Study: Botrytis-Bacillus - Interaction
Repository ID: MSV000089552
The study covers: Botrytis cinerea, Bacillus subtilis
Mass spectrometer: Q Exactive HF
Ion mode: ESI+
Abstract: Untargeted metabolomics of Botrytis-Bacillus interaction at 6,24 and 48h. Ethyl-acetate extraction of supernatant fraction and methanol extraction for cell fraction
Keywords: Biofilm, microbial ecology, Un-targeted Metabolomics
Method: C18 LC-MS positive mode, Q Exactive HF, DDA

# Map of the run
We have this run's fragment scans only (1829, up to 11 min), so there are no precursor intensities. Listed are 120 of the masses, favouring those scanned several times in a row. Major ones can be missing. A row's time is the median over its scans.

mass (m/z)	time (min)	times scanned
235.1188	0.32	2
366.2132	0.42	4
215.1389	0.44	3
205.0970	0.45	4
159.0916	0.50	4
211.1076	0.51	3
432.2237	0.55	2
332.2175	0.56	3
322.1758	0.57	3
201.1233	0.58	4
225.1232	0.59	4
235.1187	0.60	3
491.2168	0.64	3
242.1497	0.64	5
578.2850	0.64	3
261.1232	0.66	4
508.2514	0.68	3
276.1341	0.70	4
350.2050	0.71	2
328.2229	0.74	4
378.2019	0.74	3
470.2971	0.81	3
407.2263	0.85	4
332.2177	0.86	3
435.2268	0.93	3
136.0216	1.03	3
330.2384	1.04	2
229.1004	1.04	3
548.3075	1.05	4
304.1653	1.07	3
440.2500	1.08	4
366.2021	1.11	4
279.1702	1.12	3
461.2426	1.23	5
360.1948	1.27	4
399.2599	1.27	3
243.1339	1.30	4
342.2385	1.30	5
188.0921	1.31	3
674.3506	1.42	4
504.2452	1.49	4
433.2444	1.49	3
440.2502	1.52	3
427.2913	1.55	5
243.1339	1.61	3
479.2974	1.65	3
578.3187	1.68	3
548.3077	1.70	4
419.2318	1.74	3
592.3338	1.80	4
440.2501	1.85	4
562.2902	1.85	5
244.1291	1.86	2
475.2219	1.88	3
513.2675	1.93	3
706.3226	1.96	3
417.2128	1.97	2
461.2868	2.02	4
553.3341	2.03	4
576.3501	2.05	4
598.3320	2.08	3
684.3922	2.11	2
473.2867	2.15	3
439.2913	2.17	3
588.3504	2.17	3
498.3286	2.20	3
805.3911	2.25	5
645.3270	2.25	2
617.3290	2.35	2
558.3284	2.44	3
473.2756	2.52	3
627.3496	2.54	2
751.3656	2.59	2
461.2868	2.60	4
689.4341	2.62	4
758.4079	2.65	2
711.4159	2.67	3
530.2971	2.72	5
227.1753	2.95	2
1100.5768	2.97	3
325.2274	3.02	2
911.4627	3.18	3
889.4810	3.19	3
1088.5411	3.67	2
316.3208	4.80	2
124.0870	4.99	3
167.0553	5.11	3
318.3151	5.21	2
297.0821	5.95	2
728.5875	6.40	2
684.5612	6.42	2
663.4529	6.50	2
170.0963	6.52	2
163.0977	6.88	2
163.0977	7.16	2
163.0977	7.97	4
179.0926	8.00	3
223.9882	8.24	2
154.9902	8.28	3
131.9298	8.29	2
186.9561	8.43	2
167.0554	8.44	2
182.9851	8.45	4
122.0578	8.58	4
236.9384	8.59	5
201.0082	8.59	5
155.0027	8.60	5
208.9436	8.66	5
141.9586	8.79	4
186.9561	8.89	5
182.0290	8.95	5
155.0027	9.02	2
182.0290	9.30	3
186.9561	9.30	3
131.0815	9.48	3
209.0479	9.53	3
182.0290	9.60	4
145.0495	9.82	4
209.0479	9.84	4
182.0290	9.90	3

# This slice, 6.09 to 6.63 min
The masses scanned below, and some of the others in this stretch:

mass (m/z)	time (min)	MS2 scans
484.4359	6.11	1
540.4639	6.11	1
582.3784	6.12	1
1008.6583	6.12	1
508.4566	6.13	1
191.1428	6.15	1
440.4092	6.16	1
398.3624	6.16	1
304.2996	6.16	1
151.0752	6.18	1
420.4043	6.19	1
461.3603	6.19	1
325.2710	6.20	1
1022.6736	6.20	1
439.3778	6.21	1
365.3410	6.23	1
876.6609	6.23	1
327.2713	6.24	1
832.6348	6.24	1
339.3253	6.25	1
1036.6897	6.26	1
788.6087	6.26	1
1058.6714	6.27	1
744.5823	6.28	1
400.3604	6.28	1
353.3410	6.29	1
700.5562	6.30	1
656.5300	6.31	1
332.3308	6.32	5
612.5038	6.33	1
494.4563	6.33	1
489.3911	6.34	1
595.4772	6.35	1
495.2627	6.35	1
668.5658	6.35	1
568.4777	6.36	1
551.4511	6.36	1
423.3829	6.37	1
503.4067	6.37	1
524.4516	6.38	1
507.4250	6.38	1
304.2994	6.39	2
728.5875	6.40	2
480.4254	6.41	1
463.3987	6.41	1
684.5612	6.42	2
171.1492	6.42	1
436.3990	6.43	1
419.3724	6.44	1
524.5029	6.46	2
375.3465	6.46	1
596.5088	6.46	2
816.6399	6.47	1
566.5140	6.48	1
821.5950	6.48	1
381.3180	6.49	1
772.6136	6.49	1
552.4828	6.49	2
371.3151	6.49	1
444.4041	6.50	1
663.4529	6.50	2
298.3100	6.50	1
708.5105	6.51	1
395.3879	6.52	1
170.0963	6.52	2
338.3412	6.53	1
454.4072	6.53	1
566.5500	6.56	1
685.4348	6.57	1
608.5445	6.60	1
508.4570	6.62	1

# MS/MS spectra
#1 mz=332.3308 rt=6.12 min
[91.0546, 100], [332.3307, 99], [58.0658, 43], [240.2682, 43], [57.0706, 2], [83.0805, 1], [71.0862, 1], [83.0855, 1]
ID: Benzyl-dimethyl-tetradecylammonium, CCCCCCCCCCCCCC[N+](C)(C)Cc1ccccc1 or a close isomer (C23H42N, [M]+). (p = 0.97). Class: Benzene and substituted derivatives.
Peak assignments:
58.0658 C3H8N+
91.0546 C7H7+
240.2682 C16H34N+ (loss of C7H8)
332.3307 precursor

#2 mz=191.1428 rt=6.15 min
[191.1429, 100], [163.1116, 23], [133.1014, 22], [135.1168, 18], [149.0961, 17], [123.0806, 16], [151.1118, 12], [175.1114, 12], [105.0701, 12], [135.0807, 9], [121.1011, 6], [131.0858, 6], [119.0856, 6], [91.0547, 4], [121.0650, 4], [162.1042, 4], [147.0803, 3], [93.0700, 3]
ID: The ion is C13H19O+. (p = 0.99).
Peak assignments:
91.0547 C7H7+ (loss of C6H12O)
93.0700 C7H9+ (loss of C6H10O)
105.0701 C8H9+ (loss of C5H10O)
119.0856 C9H11+ (loss of C4H8O)
121.0650 C8H9O+ (loss of C5H10)
121.1011 C9H13+ (loss of C4H6O)
123.0806 C8H11O+ (loss of C5H8)
131.0858 C10H11+ (loss of C3H8O)
133.1014 C10H13+ (loss of C3H6O)
135.0807 C9H11O+ (loss of C4H8)
135.1168 C10H15+ (loss of C3H4O)
147.0803 C10H11O+ (loss of C3H8)
149.0961 C10H13O+ (loss of C3H6)
151.1118 C10H15O+ (loss of C3H4)
162.1042 C11H14O+•
163.1116 C11H15O+ (loss of C2H4)
175.1114 C12H15O+ (loss of CH4)
191.1429 precursor

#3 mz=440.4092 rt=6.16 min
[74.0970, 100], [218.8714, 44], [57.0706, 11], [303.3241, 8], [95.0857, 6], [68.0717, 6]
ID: Ion formula probably C27H54NO3+. (p = 0.78).
Peak assignments:
57.0706 C4H9+
74.0970 C4H12N+
95.0857 C7H11+

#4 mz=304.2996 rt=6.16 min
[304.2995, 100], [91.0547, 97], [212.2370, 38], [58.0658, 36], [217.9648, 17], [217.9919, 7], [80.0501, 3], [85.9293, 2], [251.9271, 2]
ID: Benzododecinium, CCCCCCCCCCCC[N+](C)(C)Cc1ccccc1 or a close isomer (C21H38N, [M]+). (p = 0.96).
Peak assignments:
58.0658 C3H8N+
91.0547 C7H7+
212.2370 C14H30N+ (loss of C7H8)
304.2995 precursor

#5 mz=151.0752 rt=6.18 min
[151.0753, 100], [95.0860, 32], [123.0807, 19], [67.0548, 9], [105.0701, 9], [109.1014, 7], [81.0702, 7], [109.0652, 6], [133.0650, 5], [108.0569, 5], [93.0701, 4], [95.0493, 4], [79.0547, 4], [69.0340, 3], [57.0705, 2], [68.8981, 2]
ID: The ion is C9H11O2+. (p = 1.00).
Chance of each structure for C9H10O2 [M+H]+:
2-Ethyl-4-(2-furanyl)-2-propenal, CCC(C=O)=Cc1ccco1 (0.12)
2-methyl-3-(3-methylfuran-2-yl)prop-2-enal, CC(C=O)=Cc1occc1C (0.06)
other (0.82)
Peak assignments:
67.0548 C5H7+ (loss of C4H4O2)
69.0340 C4H5O+ (loss of C5H6O)
79.0547 C6H7+ (loss of C3H4O2)
81.0702 C6H9+ (loss of C3H2O2)
93.0701 C7H9+ (loss of C2H2O2)
95.0493 C6H7O+ (loss of C3H4O)
95.0860 C7H11+ (loss of C2O2)
105.0701 C8H9+ (loss of CH2O2)
108.0569 C7H8O+•
109.0652 C7H9O+ (loss of C2H2O)
123.0807 C8H11O+ (loss of CO)
133.0650 C9H9O+ (loss of H2O)
151.0753 precursor

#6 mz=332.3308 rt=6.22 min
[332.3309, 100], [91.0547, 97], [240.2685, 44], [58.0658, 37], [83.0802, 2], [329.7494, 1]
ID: Benzyl-dimethyl-tetradecylammonium, CCCCCCCCCCCCCC[N+](C)(C)Cc1ccccc1 or a close isomer (C23H42N, [M]+). (p = 0.97). Class: Benzene and substituted derivatives.
Peak assignments:
58.0658 C3H8N+
91.0547 C7H7+
240.2685 C16H34N+ (loss of C7H8)
332.3309 precursor

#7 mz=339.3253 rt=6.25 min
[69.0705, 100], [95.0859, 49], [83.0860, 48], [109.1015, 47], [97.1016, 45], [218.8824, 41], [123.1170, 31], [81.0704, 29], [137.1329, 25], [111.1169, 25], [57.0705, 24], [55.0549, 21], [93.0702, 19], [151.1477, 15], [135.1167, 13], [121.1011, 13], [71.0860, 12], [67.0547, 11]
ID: C22H43O2+; most likely C22H44O3 as [M+H-H2O]+. No structure assigned. (p = 0.79). Class: Fatty Acyls.
Peak assignments:
55.0549 C4H7+
57.0705 C4H9+
67.0547 C5H7+
69.0705 C5H9+
71.0860 C5H11+
81.0704 C6H9+
83.0860 C6H11+
93.0702 C7H9+
95.0859 C7H11+
97.1016 C7H13+
109.1015 C8H13+
111.1169 C8H15+
121.1011 C9H13+
123.1170 C9H15+
135.1167 C10H15+
137.1329 C10H17+
151.1477 C11H19+ (loss of C11H24O2)

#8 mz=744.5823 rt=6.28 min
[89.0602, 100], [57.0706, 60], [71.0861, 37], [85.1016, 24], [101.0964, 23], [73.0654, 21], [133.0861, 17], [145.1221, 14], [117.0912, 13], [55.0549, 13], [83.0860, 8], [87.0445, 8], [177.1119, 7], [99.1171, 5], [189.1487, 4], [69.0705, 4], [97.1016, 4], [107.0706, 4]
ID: C38H82NO12+; most likely C38H78O12 as [M+NH4]+. No structure assigned. (p = 0.98). Class: Organooxygen compounds.
Chance of each structure for C38H78O12 [M+NH4]+:
CCCCCCCCCCCCOCCOCCOCCOCCOCCOCCOCCOCCOCCOCCOCCOCCCC (0.48)
CCCCCCCCCCCCCCCCOCCOCCOCCOCCOCCOCCOCCOCCOCCOCCOCCO (0.14)
other (0.38)
Peak assignments:
55.0549 C4H7+
57.0706 C4H9+
69.0705 C5H9+
71.0861 C5H11+
73.0654 C4H9O+
83.0860 C6H11+
85.1016 C6H13+
87.0445 C4H7O2+
89.0602 C4H9O2+
99.1171 C7H15+
101.0964 C6H13O+
117.0912 C6H13O2+
133.0861 C6H13O3+
145.1221 C8H17O2+
177.1119 C8H17O4+
189.1487 C10H21O3+

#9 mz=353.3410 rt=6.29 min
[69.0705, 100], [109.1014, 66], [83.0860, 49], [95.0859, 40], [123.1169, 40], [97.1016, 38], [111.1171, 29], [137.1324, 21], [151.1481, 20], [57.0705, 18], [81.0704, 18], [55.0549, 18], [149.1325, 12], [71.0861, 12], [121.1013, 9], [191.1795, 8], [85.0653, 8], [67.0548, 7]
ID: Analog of FA 22:1; mass difference +14.0157, +CH2. That gives C23H44O2 ([M+H]+). Most simply one more CH2 (methylated form or homolog), position undetermined.
Peak assignments:
55.0549 C4H7+
57.0705 C4H9+
67.0548 C5H7+
69.0705 C5H9+
71.0861 C5H11+
81.0704 C6H9+
83.0860 C6H11+
85.0653 C5H9O+
95.0859 C7H11+
97.1016 C7H13+
109.1014 C8H13+
111.1171 C8H15+
121.1013 C9H13+
123.1169 C9H15+
137.1324 C10H17+
149.1325 C11H17+
151.1481 C11H19+
191.1795 C14H23+

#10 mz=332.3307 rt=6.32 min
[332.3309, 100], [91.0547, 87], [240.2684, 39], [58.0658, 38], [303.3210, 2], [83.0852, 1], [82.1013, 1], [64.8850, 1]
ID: Benzyl-dimethyl-tetradecylammonium, CCCCCCCCCCCCCC[N+](C)(C)Cc1ccccc1 or a close isomer (C23H42N, [M]+). (p = 0.97). Class: Benzene and substituted derivatives.
Peak assignments:
58.0658 C3H8N+
91.0547 C7H7+
240.2684 C16H34N+ (loss of C7H8)
332.3309 precursor

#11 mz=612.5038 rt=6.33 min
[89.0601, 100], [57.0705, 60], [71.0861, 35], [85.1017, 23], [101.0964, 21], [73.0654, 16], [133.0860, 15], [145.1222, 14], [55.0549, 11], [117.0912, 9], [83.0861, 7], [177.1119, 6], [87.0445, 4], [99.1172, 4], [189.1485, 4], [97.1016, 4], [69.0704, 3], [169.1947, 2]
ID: Tentatively CCCCCCCCCCCCOCCOCCOCCOCCOCCOCCOCCOCCOCCCC or a related isomer (C32H66O9, [M+NH4]+). (p = 0.66). Class: Organooxygen compounds.
Peak assignments:
55.0549 C4H7+
57.0705 C4H9+
71.0861 C5H11+
73.0654 C4H9O+
83.0861 C6H11+
85.1017 C6H13+
87.0445 C4H7O2+
99.1172 C7H15+
101.0964 C6H13O+
117.0912 C6H13O2+
145.1222 C8H17O2+

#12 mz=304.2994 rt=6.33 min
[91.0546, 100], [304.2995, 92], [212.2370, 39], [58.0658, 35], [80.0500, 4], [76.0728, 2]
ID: Benzododecinium, CCCCCCCCCCCC[N+](C)(C)Cc1ccccc1 or a close isomer (C21H38N, [M]+). (p = 0.97).
Peak assignments:
58.0658 C3H8N+
91.0546 C7H7+
212.2370 C14H30N+ (loss of C7H8)
304.2995 precursor

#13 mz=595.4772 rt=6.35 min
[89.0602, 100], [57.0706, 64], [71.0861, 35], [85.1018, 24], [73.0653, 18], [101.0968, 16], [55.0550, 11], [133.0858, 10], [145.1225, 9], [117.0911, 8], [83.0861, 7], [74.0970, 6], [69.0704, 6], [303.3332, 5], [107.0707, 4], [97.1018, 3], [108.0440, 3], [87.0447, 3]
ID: Comes out with scan 11, and together they fit one molecule, C32H66O9, as [M+NH4]+ there and [M+H]+ here. That would make the ion C32H67O9+.
Peak assignments:
55.0550 C4H7+
57.0706 C4H9+
69.0704 C5H9+
71.0861 C5H11+
73.0653 C4H9O+
83.0861 C6H11+
85.1018 C6H13+
101.0968 C6H13O+
107.0707 C4H11O3+
117.0911 C6H13O2+
145.1225 C8H17O2+

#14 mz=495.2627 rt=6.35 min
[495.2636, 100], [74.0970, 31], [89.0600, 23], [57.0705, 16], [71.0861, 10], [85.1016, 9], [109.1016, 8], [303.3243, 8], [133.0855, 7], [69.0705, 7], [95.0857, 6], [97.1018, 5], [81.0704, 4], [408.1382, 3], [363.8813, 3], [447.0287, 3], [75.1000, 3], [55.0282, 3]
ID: Ion formula probably C28H41NaO4P+. Another ion of the same compound would help confirm this.

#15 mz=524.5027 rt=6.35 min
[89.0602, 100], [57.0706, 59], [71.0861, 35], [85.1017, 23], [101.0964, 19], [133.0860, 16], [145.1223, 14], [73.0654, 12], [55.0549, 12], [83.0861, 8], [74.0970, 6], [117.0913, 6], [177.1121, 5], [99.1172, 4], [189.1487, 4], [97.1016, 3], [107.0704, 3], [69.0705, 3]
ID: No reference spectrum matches. No confident formula. Small ions: 145.1223 C8H17O2+, 133.0860 C6H13O3+, 117.0913 C6H13O2+, 101.0964 C6H13O+, 89.0602 C4H9O2+, 85.1017 C6H13+, 83.0861 C6H11+, 74.0970 C4H12N+, 73.0654 C4H9O+, 71.0861 C5H11+. Commonly read as 133.0860 (polyethylene glycol unit), 89.0602 (polyethylene glycol unit), though other structures fit.

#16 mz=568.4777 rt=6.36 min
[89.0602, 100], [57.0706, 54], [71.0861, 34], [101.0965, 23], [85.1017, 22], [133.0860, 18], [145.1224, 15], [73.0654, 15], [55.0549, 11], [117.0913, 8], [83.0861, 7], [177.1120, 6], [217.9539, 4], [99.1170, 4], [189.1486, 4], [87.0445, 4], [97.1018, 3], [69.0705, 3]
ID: Tentatively CCCCCCCCCCCCOCCOCCOCCOCCOCCOCCOCCOCCCC or a related isomer (C30H62O8, [M+NH4]+). (p = 0.61). Class: Organooxygen compounds.
Peak assignments:
55.0549 C4H7+
57.0706 C4H9+
71.0861 C5H11+
73.0654 C4H9O+
83.0861 C6H11+
85.1017 C6H13+
101.0965 C6H13O+
117.0913 C6H13O2+
145.1224 C8H17O2+

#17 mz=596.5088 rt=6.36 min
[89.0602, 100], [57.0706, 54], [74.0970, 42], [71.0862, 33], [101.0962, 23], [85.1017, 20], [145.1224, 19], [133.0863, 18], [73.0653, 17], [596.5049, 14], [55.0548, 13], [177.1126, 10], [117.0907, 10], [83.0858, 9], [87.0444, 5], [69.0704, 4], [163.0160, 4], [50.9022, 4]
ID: The ion is C32H70NO8+. (p = 0.97). Class: Organooxygen compounds.
Peak assignments:
55.0548 C4H7+
57.0706 C4H9+
69.0704 C5H9+
71.0862 C5H11+
73.0653 C4H9O+
83.0858 C6H11+
85.1017 C6H13+
87.0444 C4H7O2+
101.0962 C6H13O+
117.0907 C6H13O2+
145.1224 C8H17O2+
596.5049 precursor

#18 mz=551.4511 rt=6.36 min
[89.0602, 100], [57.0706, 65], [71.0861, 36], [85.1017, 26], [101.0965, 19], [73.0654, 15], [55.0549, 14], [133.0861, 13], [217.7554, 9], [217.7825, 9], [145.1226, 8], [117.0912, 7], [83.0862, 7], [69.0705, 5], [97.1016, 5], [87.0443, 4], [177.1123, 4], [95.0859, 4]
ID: Appears at about the same time as scan 16, and the two masses fit one molecule, C30H62O8, as [M+NH4]+ there and [M+H]+ here. So this ion is probably C30H63O8+.
Peak assignments:
55.0549 C4H7+
57.0706 C4H9+
69.0705 C5H9+
71.0861 C5H11+
73.0654 C4H9O+
83.0862 C6H11+
85.1017 C6H13+
87.0443 C4H7O2+
97.1016 C7H13+
101.0965 C6H13O+
117.0912 C6H13O2+
145.1226 C8H17O2+

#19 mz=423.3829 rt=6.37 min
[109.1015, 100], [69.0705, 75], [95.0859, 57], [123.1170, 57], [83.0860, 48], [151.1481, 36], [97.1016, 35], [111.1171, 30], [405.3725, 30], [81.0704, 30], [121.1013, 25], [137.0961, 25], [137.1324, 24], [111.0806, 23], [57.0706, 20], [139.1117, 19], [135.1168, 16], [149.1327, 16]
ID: C27H51O3+; most likely C27H50O3 as [M+H]+. No structure assigned. (p = 0.87).
Peak assignments:
57.0706 C4H9+
69.0705 C5H9+
81.0704 C6H9+
83.0860 C6H11+
95.0859 C7H11+
97.1016 C7H13+
109.1015 C8H13+
111.0806 C7H11O+
111.1171 C8H15+
121.1013 C9H13+
123.1170 C9H15+
135.1168 C10H15+
137.0961 C9H13O+
137.1324 C10H17+
139.1117 C9H15O+
149.1327 C11H17+
151.1481 C11H19+
405.3725 C27H49O2+ (loss of H2O)

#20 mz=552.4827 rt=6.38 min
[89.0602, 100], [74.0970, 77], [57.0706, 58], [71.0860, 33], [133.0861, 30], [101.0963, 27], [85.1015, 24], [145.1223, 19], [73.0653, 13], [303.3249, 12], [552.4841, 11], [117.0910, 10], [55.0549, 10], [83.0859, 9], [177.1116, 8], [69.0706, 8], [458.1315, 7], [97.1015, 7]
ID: The ion is C30H66NO7+. (p = 0.95). Class: Organooxygen compounds.
Peak assignments:
55.0549 C4H7+
57.0706 C4H9+
69.0706 C5H9+
71.0860 C5H11+
73.0653 C4H9O+
83.0859 C6H11+
85.1015 C6H13+
97.1015 C7H13+
101.0963 C6H13O+
117.0910 C6H13O2+
145.1223 C8H17O2+
552.4841 precursor

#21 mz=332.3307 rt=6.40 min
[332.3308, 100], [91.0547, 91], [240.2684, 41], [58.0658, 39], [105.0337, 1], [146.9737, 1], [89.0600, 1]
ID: Benzyl-dimethyl-tetradecylammonium, CCCCCCCCCCCCCC[N+](C)(C)Cc1ccccc1 or a close isomer (C23H42N, [M]+). (p = 0.97). Class: Benzene and substituted derivatives.
Peak assignments:
58.0658 C3H8N+
91.0547 C7H7+
240.2684 C16H34N+ (loss of C7H8)
332.3308 precursor

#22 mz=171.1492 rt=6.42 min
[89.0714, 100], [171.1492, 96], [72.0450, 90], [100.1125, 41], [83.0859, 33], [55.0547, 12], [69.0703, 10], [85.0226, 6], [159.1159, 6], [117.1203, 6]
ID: C9H19N2O+; most likely C9H18N2O as [M+H]+. No structure assigned. (p = 0.92).
Peak assignments:
55.0547 C4H7+ (loss of C5H12N2O)
69.0703 C5H9+ (loss of C4H10N2O)
72.0450 C3H6NO+ (loss of C6H13N)
83.0859 C6H11+ (loss of C3H8N2O)
89.0714 C3H9N2O+ (loss of C6H10)
100.1125 C6H14N+ (loss of C3H5NO)
171.1492 precursor

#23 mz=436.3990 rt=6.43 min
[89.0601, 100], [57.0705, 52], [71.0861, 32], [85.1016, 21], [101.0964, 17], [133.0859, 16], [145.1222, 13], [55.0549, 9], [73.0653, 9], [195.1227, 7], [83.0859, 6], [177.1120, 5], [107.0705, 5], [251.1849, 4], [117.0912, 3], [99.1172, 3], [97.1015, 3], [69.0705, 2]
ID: Tentatively 1-[2-[2-[2-(2-butoxyethoxy)ethoxy]ethoxy]ethoxy]dodecane, CCCCCCCCCCCCOCCOCCOCCOCCOCCCC or a related isomer (C24H50O5, [M+NH4]+). (p = 0.66). Class: Organooxygen compounds.
Peak assignments:
55.0549 C4H7+
57.0705 C4H9+
71.0861 C5H11+
73.0653 C4H9O+
83.0859 C6H11+
85.1016 C6H13+
101.0964 C6H13O+
107.0705 C4H11O3+
145.1222 C8H17O2+
195.1227 C8H19O5+
251.1849 C12H27O5+ (loss of C12H27N)

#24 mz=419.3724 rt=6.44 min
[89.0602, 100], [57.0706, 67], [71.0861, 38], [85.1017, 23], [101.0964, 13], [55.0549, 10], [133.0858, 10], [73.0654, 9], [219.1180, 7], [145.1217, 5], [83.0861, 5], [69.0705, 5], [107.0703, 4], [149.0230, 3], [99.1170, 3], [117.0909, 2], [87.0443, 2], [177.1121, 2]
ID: Appears at about the same time as scan 23, and the two masses fit one molecule, C24H50O5, as [M+NH4]+ there and [M+H]+ here. That would make the ion C24H51O5+.
Chance of each structure for C24H50O5 [M+H]+:
2-[2-[2-(2-hexadecoxyethoxy)ethoxy]ethoxy]ethanol, CCCCCCCCCCCCCCCCOCCOCCOCCOCCO (0.49)
other (0.51)
Peak assignments:
55.0549 C4H7+
57.0706 C4H9+
69.0705 C5H9+
71.0861 C5H11+
73.0654 C4H9O+
83.0861 C6H11+
85.1017 C6H13+
101.0964 C6H13O+
107.0703 C4H11O3+
145.1217 C8H17O2+

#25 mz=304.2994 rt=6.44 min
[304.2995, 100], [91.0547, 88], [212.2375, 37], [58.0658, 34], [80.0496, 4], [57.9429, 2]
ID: Benzododecinium, CCCCCCCCCCCC[N+](C)(C)Cc1ccccc1 or a close isomer (C21H38N, [M]+). (p = 0.97). Class: Benzene and substituted derivatives.
Peak assignments:
58.0658 C3H8N+
80.0496 C5H6N+
91.0547 C7H7+
212.2375 C14H30N+ (loss of C7H8)
304.2995 precursor

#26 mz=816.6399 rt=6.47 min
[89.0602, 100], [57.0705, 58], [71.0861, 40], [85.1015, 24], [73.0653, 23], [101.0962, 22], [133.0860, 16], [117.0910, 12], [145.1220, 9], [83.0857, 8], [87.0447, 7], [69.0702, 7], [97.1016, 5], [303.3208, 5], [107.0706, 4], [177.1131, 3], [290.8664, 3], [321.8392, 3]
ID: C42H90NO13+; most likely C42H86O13 as [M+NH4]+. No structure assigned. (p = 0.97). Class: Organooxygen compounds.
Chance of each structure for C42H86O13 [M+NH4]+:
CCCCCCCCCCCCCCCCCCOCCOCCOCCOCCOCCOCCOCCOCCOCCOCCOCCOCCO (0.49)
other (0.51)
Peak assignments:
57.0705 C4H9+
69.0702 C5H9+
71.0861 C5H11+
73.0653 C4H9O+
83.0857 C6H11+
85.1015 C6H13+
87.0447 C4H7O2+
89.0602 C4H9O2+
97.1016 C7H13+
101.0962 C6H13O+
117.0910 C6H13O2+
133.0860 C6H13O3+
145.1220 C8H17O2+

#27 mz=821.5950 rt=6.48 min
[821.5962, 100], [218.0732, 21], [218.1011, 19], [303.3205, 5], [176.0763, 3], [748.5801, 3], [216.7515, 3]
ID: Comes out with scan 26, and the two masses fit one molecule, C42H86O13, as [M+NH4]+ there and [M+Na]+ here. That would make the ion C42H86NaO13+.

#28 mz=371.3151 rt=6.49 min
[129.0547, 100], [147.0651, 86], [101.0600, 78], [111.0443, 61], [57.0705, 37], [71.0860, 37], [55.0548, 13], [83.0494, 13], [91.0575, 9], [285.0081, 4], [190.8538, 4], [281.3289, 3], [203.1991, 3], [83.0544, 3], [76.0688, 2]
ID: Neutral formula C22H42O4 ([M+H]+); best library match Di(2-ethylhexyl) adipate, SMILES CCCCC(CC)COC(=O)CCCCC(=O)OCC(CC)CCCC.
Peak assignments:
55.0548 C4H7+
57.0705 C4H9+ from *CCCC
71.0860 C5H11+
83.0494 C5H7O+
101.0600 C5H9O2+
111.0443 C6H7O2+
129.0547 C6H9O3+
147.0651 C6H11O4+

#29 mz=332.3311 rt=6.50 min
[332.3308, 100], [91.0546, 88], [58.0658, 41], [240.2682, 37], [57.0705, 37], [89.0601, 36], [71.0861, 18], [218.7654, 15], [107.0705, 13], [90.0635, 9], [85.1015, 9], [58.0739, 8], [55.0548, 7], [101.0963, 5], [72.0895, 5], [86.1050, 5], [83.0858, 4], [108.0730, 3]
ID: Benzyl-dimethyl-tetradecylammonium, CCCCCCCCCCCCCC[N+](C)(C)Cc1ccccc1 or a close isomer (C23H42N, [M]+). (p = 0.92). Class: Benzene and substituted derivatives.
Peak assignments:
55.0548 C4H7+
57.0705 C4H9+
58.0658 C3H8N+
71.0861 C5H11+
83.0858 C6H11+
85.1015 C6H13+
91.0546 C7H7+
240.2682 C16H34N+ (loss of C7H8)
332.3308 precursor

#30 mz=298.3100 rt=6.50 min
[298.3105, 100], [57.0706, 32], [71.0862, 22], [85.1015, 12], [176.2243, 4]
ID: The ion is C19H40NO+. (p = 1.00).
Peak assignments:
57.0706 C4H9+
71.0862 C5H11+
85.1015 C6H13+
298.3105 precursor

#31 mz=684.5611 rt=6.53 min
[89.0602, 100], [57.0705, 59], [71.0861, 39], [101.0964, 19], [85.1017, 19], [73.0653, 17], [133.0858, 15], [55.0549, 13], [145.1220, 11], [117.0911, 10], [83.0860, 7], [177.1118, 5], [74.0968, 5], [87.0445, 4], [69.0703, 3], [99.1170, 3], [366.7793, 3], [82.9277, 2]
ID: Tentatively CCCCCCCCCCCCCCCCCCOCCOCCOCCOCCOCCOCCOCCOCCOCCO or a related isomer (C36H74O10, [M+NH4]+). (p = 0.60). Class: Organooxygen compounds.
Peak assignments:
55.0549 C4H7+
57.0705 C4H9+
71.0861 C5H11+
73.0653 C4H9O+
83.0860 C6H11+
85.1017 C6H13+
101.0964 C6H13O+
117.0911 C6H13O2+
145.1220 C8H17O2+

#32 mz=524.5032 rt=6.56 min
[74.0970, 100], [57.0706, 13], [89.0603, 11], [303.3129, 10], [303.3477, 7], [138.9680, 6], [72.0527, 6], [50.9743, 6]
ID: Ion formula probably C33H66NO3+. (p = 0.86).
Peak assignments:
57.0706 C4H9+
74.0970 C4H12N+

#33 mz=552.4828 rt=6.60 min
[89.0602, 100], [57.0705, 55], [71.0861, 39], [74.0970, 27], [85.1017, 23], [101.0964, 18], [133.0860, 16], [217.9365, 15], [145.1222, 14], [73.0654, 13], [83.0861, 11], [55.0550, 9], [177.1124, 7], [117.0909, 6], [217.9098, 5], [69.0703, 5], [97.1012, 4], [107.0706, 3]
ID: The ion is C30H66NO7+. (p = 0.99). Class: Organooxygen compounds.
Peak assignments:
55.0550 C4H7+
57.0705 C4H9+
69.0703 C5H9+
71.0861 C5H11+
73.0654 C4H9O+
83.0861 C6H11+
85.1017 C6H13+
97.1012 C7H13+
101.0964 C6H13O+
117.0909 C6H13O2+
145.1222 C8H17O2+

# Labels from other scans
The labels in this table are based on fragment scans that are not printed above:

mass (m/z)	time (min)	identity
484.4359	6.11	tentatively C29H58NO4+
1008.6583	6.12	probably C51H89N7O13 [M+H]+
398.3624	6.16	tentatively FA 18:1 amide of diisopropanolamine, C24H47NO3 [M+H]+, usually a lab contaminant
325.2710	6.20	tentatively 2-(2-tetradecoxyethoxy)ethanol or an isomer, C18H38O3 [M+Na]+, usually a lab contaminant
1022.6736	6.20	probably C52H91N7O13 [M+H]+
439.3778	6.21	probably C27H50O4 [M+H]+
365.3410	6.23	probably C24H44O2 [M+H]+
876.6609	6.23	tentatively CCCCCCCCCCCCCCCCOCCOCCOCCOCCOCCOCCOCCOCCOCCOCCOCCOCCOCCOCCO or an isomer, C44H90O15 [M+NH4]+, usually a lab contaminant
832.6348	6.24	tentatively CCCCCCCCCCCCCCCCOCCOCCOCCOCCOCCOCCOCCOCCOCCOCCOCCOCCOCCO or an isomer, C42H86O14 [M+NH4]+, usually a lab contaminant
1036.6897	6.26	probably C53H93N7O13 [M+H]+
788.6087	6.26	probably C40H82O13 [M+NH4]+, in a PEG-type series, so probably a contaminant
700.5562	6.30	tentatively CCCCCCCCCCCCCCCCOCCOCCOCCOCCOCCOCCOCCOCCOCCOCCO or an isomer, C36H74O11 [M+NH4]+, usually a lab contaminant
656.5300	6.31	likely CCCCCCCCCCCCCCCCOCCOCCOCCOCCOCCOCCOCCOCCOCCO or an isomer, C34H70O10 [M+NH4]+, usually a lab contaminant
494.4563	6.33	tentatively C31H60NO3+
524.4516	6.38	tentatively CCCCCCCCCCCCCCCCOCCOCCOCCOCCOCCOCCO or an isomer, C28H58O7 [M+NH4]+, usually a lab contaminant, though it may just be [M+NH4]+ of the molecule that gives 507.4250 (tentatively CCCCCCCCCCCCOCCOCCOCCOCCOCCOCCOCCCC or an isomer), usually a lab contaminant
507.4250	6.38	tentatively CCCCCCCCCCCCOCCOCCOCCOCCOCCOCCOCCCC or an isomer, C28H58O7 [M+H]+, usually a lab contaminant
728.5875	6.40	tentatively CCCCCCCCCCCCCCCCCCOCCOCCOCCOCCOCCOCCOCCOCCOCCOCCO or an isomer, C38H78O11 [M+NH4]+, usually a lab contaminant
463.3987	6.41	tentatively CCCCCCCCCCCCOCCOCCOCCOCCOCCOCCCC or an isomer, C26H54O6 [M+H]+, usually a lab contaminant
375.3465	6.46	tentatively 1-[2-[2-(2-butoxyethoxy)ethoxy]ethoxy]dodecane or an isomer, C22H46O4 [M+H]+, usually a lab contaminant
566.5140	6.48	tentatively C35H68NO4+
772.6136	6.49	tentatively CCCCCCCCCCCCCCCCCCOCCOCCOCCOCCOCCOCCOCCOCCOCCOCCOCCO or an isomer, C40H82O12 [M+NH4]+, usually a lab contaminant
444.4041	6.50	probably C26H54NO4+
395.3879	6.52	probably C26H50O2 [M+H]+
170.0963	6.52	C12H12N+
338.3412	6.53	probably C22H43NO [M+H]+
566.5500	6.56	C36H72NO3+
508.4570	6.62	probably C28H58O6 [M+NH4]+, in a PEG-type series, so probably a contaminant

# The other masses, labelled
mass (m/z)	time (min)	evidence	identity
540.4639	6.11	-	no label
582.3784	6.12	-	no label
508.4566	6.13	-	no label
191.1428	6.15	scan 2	C13H19O+
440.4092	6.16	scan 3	tentatively C27H54NO3+
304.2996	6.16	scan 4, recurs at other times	Benzododecinium or an isomer, C21H38N [M]+, usually a lab contaminant (perhaps background, or a peak's tail)
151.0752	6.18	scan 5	C9H11O2+
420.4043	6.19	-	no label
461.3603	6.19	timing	probably [M+Na]+ of the molecule that gives 439.3778 (C27H50O4)
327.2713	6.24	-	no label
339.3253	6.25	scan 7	probably C22H44O3 [M+H-H2O]+
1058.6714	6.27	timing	probably [M+Na]+ of the molecule that gives 1036.6897 (C53H93N7O13)
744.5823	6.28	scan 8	probably C38H78O12 [M+NH4]+, in a PEG-type series, so probably a contaminant
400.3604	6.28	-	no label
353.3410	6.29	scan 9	probably C23H44O2 [M+H]+
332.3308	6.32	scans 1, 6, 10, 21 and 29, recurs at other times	Benzyl-dimethyl-tetradecylammonium or an isomer, C23H42N [M]+, usually a lab contaminant (perhaps background, or a peak's tail)
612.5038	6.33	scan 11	tentatively CCCCCCCCCCCCOCCOCCOCCOCCOCCOCCOCCOCCOCCCC or an isomer, C32H66O9 [M+NH4]+, usually a lab contaminant
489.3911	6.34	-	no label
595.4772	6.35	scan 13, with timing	probably [M+H]+ of the molecule that gives 612.5038 (tentatively CCCCCCCCCCCCOCCOCCOCCOCCOCCOCCOCCOCCOCCCC or an isomer), usually a lab contaminant
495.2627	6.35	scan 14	tentatively C28H41NaO4P+
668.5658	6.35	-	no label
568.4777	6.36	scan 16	tentatively CCCCCCCCCCCCOCCOCCOCCOCCOCCOCCOCCOCCCC or an isomer, C30H62O8 [M+NH4]+, usually a lab contaminant
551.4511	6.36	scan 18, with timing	probably [M+H]+ of the molecule that gives 568.4777 (tentatively CCCCCCCCCCCCOCCOCCOCCOCCOCCOCCOCCOCCCC or an isomer), usually a lab contaminant
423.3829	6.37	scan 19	probably C27H50O3 [M+H]+
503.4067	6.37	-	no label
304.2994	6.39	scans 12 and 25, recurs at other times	Benzododecinium or an isomer, C21H38N [M]+, usually a lab contaminant (perhaps background, or a peak's tail)
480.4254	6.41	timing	probably [M+NH4]+ of the molecule that gives 463.3987 (tentatively CCCCCCCCCCCCOCCOCCOCCOCCOCCOCCCC or an isomer), usually a lab contaminant
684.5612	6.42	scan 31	tentatively CCCCCCCCCCCCCCCCCCOCCOCCOCCOCCOCCOCCOCCOCCOCCO or an isomer, C36H74O10 [M+NH4]+, usually a lab contaminant
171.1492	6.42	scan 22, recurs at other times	probably C9H18N2O [M+H]+ (perhaps background, or a peak's tail)
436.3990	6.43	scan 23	tentatively 1-[2-[2-[2-(2-butoxyethoxy)ethoxy]ethoxy]ethoxy]dodecane or an isomer, C24H50O5 [M+NH4]+, usually a lab contaminant
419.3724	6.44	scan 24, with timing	probably [M+H]+ of the molecule that gives 436.3990 (C24H50O5), usually a lab contaminant
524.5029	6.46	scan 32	tentatively C33H66NO3+
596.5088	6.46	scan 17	C32H70NO8+, in a PEG-type series, so probably a contaminant
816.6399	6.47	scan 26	probably C42H86O13 [M+NH4]+, in a PEG-type series, so probably a contaminant
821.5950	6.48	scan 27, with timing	probably [M+Na]+ of the molecule that gives 816.6399 (C42H86O13), in a PEG-type series, so probably a contaminant
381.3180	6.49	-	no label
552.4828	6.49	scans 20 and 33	C30H66NO7+, in a PEG-type series, so probably a contaminant
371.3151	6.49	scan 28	putatively Di(2-ethylhexyl) adipate, C22H42O4 [M+H]+, usually a lab contaminant
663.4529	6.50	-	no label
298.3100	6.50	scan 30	C19H40NO+
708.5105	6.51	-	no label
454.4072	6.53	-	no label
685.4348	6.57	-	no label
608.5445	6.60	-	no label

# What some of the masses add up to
- At 6.21 min, 2 masses probably come from one molecule, C27H50O4: 439.3778 [M+H]+ and 461.3603 [M+Na]+.
- At 6.26 min, 2 masses probably come from one molecule, C53H93N7O13: 1036.6897 [M+H]+ and 1058.6714 [M+Na]+.
- At 6.33 min, 2 masses probably come from one molecule, tentatively CCCCCCCCCCCCOCCOCCOCCOCCOCCOCCOCCOCCOCCCC or an isomer (C32H66O9), usually a lab contaminant: 612.5038 [M+NH4]+ and 595.4772 [M+H]+.
- At 6.36 min, 2 masses probably come from one molecule, tentatively CCCCCCCCCCCCOCCOCCOCCOCCOCCOCCOCCOCCCC or an isomer (C30H62O8), usually a lab contaminant: 568.4777 [M+NH4]+ and 551.4511 [M+H]+.
- At 6.41 min, 2 masses probably come from one molecule, tentatively CCCCCCCCCCCCOCCOCCOCCOCCOCCOCCCC or an isomer (C26H54O6), usually a lab contaminant: 463.3987 [M+H]+ and 480.4254 [M+NH4]+.
- At 6.43 min, 2 masses probably come from one molecule, tentatively 1-[2-[2-[2-(2-butoxyethoxy)ethoxy]ethoxy]ethoxy]dodecane or an isomer (C24H50O5), usually a lab contaminant: 436.3990 [M+NH4]+ and 419.3724 [M+H]+.
- At 6.47 min, 2 masses probably come from one molecule, C42H86O13, in a PEG-type series, so probably a contaminant: 816.6399 [M+NH4]+ and 821.5950 [M+Na]+.